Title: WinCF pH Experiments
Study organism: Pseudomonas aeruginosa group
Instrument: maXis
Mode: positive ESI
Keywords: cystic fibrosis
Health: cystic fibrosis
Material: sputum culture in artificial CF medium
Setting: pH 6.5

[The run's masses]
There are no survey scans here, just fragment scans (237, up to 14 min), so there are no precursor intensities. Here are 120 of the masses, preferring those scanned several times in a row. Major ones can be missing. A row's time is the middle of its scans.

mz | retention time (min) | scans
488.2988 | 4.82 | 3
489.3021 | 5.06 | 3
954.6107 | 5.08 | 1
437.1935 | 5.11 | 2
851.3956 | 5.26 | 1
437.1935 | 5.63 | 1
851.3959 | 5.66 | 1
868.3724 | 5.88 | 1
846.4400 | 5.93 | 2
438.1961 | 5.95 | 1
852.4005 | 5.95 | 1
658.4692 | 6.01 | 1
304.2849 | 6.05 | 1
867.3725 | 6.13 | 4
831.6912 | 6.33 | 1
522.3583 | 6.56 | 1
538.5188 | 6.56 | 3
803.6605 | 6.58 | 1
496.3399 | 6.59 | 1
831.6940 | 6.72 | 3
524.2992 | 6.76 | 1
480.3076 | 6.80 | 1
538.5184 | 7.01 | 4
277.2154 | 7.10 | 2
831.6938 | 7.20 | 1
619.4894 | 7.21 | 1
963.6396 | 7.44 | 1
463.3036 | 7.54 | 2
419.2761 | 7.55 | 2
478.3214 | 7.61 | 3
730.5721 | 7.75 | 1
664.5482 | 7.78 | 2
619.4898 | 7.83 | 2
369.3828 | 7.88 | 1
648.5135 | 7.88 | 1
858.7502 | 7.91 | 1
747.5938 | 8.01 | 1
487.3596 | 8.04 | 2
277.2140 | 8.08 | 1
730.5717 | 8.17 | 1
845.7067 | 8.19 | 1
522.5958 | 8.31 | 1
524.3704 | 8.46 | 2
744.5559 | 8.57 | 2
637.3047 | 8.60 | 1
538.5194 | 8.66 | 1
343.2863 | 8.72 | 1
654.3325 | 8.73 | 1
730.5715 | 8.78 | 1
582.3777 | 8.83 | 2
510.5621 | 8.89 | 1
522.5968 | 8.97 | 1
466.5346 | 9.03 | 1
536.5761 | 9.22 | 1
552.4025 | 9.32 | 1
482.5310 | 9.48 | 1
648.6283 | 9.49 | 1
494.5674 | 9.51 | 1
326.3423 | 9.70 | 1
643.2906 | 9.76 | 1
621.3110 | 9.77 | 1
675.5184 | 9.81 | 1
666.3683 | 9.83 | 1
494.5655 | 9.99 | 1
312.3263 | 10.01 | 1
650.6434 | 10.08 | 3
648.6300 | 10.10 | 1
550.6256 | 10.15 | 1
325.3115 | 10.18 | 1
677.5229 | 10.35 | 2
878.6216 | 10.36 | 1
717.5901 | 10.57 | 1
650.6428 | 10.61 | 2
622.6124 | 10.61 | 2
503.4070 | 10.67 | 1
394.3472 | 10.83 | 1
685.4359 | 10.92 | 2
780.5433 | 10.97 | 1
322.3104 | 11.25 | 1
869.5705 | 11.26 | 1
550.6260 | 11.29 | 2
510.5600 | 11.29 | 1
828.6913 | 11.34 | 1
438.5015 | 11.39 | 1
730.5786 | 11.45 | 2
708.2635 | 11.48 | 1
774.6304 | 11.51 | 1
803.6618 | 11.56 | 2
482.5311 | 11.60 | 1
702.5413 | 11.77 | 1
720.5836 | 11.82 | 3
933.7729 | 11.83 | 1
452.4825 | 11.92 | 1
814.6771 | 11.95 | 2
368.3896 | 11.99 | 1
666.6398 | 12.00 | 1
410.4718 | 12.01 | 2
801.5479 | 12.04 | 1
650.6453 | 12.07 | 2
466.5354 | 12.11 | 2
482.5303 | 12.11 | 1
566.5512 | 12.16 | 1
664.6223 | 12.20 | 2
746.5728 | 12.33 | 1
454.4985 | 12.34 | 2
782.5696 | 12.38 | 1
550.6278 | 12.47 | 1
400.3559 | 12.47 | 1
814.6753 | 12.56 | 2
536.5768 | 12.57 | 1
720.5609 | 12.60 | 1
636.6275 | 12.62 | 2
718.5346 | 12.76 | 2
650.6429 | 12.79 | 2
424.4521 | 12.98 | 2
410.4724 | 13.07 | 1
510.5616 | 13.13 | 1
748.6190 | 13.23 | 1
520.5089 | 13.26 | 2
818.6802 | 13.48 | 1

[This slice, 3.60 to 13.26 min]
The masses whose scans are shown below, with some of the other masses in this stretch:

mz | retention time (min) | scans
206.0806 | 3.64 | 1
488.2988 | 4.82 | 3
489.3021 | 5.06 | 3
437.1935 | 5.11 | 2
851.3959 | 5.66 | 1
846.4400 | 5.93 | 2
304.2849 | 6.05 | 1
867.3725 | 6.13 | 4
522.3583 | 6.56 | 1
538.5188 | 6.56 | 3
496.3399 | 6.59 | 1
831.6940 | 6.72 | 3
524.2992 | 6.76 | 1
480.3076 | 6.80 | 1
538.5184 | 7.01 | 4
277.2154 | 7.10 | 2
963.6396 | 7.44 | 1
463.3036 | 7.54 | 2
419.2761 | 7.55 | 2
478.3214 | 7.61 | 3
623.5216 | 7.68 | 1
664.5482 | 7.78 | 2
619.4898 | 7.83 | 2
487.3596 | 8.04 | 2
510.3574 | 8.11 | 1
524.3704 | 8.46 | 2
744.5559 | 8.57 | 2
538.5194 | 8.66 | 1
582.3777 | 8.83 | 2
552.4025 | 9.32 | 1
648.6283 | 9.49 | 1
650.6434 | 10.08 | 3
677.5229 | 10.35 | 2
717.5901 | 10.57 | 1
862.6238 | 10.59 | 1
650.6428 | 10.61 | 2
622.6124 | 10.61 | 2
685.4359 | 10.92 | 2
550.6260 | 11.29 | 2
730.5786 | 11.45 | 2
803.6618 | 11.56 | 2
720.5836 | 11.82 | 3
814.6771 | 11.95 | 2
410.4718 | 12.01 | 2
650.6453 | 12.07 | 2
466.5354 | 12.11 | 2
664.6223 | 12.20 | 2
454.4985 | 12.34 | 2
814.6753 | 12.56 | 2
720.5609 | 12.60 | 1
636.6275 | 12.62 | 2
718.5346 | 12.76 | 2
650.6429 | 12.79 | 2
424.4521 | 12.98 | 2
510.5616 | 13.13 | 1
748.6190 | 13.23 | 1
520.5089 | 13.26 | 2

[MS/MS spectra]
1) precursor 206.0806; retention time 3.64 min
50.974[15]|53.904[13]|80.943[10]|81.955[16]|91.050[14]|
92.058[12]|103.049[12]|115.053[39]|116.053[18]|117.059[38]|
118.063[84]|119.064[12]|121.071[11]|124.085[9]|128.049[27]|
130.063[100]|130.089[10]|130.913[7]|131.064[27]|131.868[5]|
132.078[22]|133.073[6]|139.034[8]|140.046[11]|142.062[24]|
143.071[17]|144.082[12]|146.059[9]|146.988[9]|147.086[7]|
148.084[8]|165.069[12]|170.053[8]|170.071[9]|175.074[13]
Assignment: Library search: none. No confident formula. Low-mass fragments fit 128.049 C9H6N+.

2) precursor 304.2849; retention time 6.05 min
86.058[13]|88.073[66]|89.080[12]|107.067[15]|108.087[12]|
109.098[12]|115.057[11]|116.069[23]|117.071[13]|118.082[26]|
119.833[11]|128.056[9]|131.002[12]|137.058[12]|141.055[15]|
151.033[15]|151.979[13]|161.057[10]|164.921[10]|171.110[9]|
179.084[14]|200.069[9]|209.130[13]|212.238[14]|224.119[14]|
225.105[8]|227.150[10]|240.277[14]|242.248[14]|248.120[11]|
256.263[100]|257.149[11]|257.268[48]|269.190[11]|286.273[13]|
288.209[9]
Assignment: Tentative composition C17H38NO3+. Some main peaks are unassigned, so the spectrum may be mixed.

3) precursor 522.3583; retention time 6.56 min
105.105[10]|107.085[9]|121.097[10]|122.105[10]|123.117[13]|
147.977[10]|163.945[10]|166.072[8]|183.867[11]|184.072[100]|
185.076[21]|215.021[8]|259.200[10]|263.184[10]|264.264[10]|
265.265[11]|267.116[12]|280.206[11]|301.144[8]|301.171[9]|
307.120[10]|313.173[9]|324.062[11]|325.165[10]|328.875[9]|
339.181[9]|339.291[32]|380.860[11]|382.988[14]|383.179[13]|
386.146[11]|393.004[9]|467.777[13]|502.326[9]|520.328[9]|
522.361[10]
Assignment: Ion formula C26H53NO7P+; adduct and structure open. A better scan would help confirm this.

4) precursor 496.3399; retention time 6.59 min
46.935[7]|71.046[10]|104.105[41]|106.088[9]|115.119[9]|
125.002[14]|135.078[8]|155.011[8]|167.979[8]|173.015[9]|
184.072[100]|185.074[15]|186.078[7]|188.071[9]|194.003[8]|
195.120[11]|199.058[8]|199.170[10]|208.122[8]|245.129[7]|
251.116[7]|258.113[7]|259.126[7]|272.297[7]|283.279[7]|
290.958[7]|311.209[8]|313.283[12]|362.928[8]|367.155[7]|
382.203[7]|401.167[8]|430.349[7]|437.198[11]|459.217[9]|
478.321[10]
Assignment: Ion formula C24H51NO7P+; adduct and structure open. (p = 0.99). Class: Glycerophospholipids.
Peaks:
- 155.011: C3H8O5P+
- 188.071: C11H10NO2+
- 199.170: C12H23O2+
- 245.129: C12H22O3P+

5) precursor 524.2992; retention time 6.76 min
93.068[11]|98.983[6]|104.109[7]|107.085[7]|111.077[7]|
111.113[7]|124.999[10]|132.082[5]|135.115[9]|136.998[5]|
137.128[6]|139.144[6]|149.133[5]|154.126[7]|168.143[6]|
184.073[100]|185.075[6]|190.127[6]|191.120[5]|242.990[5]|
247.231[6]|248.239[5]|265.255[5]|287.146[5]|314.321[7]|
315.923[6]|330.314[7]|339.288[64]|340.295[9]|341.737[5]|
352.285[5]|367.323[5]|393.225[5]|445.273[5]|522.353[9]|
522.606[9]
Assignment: A weak lead: LPS 18:1, C24H46NO9P, [M+H]+. (p = 0.65).
Peaks:
- 107.085: C8H11+
- 124.999: C2H6O4P+
- 149.133: C11H17+
- 242.990: C5H8O9P+
- 330.314: C23H40N+
- 339.288: C21H39O3+
- 352.285: C21H38NO3+
- 393.225: C22H33O6+
- 445.273: C23H42O6P+ (loss of CH5NO3)

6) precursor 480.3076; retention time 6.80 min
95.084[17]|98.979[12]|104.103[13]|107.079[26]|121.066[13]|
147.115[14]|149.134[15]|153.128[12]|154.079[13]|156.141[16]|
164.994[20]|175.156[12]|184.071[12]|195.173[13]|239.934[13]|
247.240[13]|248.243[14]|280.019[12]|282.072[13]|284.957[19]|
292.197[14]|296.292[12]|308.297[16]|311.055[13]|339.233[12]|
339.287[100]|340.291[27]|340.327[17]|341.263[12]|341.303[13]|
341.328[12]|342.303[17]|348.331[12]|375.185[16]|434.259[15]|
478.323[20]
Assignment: Tentative composition C23H47NO7P+.

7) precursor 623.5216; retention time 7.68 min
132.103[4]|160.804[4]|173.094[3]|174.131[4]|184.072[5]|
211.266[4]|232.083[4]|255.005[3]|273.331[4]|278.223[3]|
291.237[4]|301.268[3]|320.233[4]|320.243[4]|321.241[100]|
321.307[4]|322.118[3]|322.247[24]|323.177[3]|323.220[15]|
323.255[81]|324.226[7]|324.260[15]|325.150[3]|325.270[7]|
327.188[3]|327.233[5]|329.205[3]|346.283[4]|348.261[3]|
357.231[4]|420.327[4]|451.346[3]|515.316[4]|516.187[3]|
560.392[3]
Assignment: Ion formula C36H72NaO6+; adduct and structure open. (p = 0.94).
Peaks:
- 323.255: C18H36NaO3+
- 325.270: C18H38NaO3+

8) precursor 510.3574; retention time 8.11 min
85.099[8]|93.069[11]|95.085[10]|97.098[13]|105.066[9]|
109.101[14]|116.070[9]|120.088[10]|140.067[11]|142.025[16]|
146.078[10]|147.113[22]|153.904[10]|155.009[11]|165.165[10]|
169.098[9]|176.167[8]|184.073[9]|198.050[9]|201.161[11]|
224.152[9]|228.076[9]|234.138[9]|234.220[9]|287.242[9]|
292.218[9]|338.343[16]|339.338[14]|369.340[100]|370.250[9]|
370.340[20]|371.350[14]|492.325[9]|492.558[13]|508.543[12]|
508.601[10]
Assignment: Tentative composition C25H53NO7P+. A better scan would help confirm this.

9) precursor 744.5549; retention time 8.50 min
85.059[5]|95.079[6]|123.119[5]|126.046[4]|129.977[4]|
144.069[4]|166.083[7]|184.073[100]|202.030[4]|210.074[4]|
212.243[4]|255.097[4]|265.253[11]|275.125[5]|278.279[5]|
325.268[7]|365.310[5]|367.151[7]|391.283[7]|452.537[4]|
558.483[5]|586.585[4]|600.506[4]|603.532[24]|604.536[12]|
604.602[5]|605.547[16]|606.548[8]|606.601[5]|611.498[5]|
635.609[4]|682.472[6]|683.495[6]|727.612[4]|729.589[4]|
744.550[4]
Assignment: Ion formula C41H79NO8P+; adduct and structure open. (p = 0.94). Class: Glycerophospholipids.
Peaks:
- 129.977: C3NO5+
- 265.253: C18H33O+
- 275.125: C9H24O7P+
- 367.151: C15H28O8P+
- 391.283: C24H39O4+
- 603.532: C39H71O4+
- 604.602: C40H78NO2+
- 605.547: C39H73O4+
- 606.548: C38H72NO4+
- 744.550: C41H79NO8P+ (precursor)

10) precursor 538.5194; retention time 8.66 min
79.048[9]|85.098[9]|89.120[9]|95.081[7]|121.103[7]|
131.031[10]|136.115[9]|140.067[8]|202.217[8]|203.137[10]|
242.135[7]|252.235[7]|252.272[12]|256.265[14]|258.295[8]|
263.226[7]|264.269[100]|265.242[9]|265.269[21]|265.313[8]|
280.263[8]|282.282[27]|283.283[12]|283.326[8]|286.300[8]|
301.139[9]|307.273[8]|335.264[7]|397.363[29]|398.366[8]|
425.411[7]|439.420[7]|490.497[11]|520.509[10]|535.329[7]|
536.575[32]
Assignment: A weak lead: Cer 34:1;O2, C34H67NO3, [M+H]+.

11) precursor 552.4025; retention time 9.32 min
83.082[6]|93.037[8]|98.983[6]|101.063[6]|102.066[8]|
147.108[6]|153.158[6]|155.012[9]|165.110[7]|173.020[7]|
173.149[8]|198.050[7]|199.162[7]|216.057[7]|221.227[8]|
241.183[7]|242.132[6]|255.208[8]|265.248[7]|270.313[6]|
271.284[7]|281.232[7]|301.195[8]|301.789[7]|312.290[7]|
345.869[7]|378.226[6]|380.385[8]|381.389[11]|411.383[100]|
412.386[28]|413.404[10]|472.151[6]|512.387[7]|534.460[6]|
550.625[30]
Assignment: Ion formula C28H59NO7P+; adduct and structure open. (p = 0.92). Class: Glycerophospholipids.
Peaks:
- 98.983: H4O4P+
- 173.020: C3H10O6P+
- 221.227: C16H29+
- 312.290: C19H38NO2+
- 411.383: C26H51O3+

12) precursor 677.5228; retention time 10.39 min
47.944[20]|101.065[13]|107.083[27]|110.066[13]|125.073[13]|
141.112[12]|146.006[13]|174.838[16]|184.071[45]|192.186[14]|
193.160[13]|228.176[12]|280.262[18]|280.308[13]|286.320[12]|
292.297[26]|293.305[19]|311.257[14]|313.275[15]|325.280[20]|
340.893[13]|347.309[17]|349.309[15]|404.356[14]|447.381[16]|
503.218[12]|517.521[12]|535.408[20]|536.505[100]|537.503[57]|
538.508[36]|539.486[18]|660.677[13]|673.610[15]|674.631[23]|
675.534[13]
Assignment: Tentative composition C36H74N2O7P+. A better scan would help confirm this.

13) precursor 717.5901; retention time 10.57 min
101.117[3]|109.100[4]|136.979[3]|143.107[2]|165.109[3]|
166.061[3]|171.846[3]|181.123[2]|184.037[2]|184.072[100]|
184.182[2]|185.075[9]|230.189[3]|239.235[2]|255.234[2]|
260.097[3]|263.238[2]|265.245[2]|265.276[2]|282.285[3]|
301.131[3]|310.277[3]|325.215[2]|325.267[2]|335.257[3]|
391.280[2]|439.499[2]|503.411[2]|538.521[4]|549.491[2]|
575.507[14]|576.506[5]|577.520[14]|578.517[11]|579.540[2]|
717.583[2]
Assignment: Level 3: SM 35:1;O2 | C40H81N2O6P | [M+H]+. Sum composition; the individual chains are not resolved.

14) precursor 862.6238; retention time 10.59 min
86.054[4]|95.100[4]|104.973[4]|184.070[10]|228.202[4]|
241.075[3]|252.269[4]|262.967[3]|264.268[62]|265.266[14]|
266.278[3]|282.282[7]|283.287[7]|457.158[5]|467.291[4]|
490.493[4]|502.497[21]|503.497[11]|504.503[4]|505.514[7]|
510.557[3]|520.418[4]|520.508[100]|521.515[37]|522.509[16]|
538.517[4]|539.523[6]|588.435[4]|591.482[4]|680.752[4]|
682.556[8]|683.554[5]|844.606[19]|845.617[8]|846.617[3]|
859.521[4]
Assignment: Tentative: Hex2Cer 18:1;O2/16:0 (C46H87NO13, [M+H]+). (dihexosylceramide).
Peaks:
- 252.269: C17H34N+
- 264.268: C18H34N+
- 502.497: C34H64NO+
- 520.508: C34H66NO2+
- 538.517: C34H68NO3+

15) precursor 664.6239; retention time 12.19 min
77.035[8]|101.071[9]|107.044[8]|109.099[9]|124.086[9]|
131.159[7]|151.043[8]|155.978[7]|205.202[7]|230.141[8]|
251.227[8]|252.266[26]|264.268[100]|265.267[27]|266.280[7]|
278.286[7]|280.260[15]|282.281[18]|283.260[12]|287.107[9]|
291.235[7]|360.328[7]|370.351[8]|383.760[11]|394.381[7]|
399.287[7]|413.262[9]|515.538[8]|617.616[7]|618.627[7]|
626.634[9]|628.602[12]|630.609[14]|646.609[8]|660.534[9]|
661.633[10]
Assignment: Likely the lipid Cer 42:2;O3 (C42H81NO4, [M+H]+).

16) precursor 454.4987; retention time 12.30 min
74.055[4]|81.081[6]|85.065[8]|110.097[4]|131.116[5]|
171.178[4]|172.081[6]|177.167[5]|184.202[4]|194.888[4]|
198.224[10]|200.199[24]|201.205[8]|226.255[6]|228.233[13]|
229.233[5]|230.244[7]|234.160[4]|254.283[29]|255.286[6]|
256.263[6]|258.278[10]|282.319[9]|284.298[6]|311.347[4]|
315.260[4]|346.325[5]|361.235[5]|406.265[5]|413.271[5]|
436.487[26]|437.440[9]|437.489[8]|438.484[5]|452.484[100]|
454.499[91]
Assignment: Tentative composition C30H64NO+. (p = 0.84).
Peaks:
- 85.065: C5H9O+
- 200.199: C12H26NO+
- 228.233: C14H30NO+
- 254.283: C17H36N+
- 256.263: C16H34NO+
- 258.278: C16H36NO+
- 436.487: C30H62N+ (loss of H2O)
- 454.499: C30H64NO+ (precursor)

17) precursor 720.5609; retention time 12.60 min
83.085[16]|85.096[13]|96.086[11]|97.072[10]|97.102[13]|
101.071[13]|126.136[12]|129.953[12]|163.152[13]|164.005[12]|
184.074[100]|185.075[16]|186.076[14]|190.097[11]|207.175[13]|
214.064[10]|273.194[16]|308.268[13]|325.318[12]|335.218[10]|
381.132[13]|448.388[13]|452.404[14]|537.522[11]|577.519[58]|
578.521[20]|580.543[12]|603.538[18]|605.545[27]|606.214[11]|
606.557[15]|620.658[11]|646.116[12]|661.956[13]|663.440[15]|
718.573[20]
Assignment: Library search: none. No confident formula. Low-mass fragments fit 101.071 C4H9N2O+, 97.102 C7H13+, 83.085 C6H11+.

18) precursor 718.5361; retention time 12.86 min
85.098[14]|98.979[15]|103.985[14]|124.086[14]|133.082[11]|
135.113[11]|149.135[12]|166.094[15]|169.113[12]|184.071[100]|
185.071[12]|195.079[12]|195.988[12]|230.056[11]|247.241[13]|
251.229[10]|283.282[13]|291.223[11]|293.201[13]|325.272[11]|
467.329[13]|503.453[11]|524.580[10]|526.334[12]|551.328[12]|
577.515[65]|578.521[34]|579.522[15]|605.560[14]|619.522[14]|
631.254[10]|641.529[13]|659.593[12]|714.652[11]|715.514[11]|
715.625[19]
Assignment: Ion formula C39H77NO8P+; adduct and structure open.

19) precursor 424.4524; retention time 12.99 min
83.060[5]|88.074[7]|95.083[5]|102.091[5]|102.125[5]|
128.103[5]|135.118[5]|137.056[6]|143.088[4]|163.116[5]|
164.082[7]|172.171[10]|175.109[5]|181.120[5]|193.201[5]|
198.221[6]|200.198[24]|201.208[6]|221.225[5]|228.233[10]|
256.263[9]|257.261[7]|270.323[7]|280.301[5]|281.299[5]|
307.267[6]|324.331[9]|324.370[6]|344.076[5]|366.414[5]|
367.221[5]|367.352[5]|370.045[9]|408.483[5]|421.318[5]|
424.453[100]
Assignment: Tentative composition C28H58NO+. A better scan would help confirm this.

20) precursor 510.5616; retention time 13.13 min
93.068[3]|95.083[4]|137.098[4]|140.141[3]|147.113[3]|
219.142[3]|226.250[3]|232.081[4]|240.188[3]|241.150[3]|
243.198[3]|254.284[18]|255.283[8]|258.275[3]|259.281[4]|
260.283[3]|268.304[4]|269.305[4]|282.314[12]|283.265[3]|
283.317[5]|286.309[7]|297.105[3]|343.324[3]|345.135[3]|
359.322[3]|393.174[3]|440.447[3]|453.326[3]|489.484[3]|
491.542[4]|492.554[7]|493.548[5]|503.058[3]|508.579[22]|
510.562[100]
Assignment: Tentative composition C34H72NO+.

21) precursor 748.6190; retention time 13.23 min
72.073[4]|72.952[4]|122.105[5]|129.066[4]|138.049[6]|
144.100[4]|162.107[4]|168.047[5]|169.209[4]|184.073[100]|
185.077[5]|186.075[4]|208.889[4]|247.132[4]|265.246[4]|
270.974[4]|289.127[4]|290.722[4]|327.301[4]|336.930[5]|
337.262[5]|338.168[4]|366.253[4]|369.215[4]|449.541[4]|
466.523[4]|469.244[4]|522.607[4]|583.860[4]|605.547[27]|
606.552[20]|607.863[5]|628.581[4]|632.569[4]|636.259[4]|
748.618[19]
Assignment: ether phosphatidylcholine; PC O-34:0; C42H86NO7P; [M+H]+. Sum composition; the individual chains are not resolved.
Peaks:
- 247.132: C15H19O3+
- 605.547: C39H73O4+
- 628.581: C38H79NO3P+
- 748.618: C42H87NO7P+ (precursor)

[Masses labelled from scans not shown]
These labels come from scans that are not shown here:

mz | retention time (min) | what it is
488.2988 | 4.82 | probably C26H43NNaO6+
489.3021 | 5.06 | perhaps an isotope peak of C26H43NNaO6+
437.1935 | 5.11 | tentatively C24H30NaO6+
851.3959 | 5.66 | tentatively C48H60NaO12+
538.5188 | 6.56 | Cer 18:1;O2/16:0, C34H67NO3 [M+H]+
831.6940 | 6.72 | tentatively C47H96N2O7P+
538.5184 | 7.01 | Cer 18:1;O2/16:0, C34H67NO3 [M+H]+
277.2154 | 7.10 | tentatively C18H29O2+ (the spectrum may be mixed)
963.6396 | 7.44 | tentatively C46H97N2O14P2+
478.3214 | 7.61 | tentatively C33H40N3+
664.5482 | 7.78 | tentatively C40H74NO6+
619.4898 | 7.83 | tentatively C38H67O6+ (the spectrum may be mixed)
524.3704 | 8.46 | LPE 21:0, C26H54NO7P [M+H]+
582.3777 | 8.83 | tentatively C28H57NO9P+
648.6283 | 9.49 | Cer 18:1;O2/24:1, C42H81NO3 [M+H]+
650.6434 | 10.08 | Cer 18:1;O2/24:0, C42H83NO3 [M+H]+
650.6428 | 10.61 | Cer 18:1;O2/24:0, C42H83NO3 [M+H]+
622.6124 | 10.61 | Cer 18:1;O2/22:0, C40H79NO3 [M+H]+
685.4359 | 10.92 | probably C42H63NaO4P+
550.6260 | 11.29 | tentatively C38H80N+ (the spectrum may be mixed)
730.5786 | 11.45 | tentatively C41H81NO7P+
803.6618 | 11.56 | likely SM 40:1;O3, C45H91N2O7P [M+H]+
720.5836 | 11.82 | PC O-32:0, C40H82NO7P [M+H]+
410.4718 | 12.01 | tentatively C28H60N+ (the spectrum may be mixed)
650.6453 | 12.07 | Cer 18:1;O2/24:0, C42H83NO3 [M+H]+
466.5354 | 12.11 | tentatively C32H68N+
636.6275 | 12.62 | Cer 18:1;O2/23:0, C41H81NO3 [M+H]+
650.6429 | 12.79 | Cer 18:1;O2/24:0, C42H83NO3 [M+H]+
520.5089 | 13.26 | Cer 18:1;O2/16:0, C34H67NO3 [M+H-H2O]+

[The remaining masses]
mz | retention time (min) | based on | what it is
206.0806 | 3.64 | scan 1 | unassigned
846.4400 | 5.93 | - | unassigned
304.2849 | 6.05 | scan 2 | tentatively C17H38NO3+ (the spectrum may be mixed)
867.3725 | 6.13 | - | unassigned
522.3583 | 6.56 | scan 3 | probably C26H53NO7P+
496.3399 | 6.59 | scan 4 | C24H51NO7P+
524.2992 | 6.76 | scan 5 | tentatively LPS 18:1, C24H46NO9P [M+H]+
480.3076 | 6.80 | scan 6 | tentatively C23H47NO7P+
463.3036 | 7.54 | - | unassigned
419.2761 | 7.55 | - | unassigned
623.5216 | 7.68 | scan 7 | C36H72NaO6+
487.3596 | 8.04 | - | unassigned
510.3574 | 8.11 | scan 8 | tentatively C25H53NO7P+
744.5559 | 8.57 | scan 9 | C41H79NO8P+
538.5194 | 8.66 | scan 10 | tentatively Cer 34:1;O2, C34H67NO3 [M+H]+
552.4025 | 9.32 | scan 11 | C28H59NO7P+
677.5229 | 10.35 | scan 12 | tentatively C36H74N2O7P+
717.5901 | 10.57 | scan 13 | SM 35:1;O2, C40H81N2O6P [M+H]+
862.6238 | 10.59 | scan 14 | tentatively Hex2Cer 18:1;O2/16:0 or an isomer, C46H87NO13 [M+H]+
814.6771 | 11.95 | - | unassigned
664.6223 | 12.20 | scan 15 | likely Cer 42:2;O3, C42H81NO4 [M+H]+
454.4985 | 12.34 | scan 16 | tentatively C30H64NO+
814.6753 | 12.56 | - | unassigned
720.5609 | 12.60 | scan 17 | unassigned
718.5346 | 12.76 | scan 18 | probably C39H77NO8P+
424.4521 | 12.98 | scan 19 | tentatively C28H58NO+
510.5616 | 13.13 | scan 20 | tentatively C34H72NO+
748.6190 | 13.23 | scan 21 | PC O-34:0, C42H86NO7P [M+H]+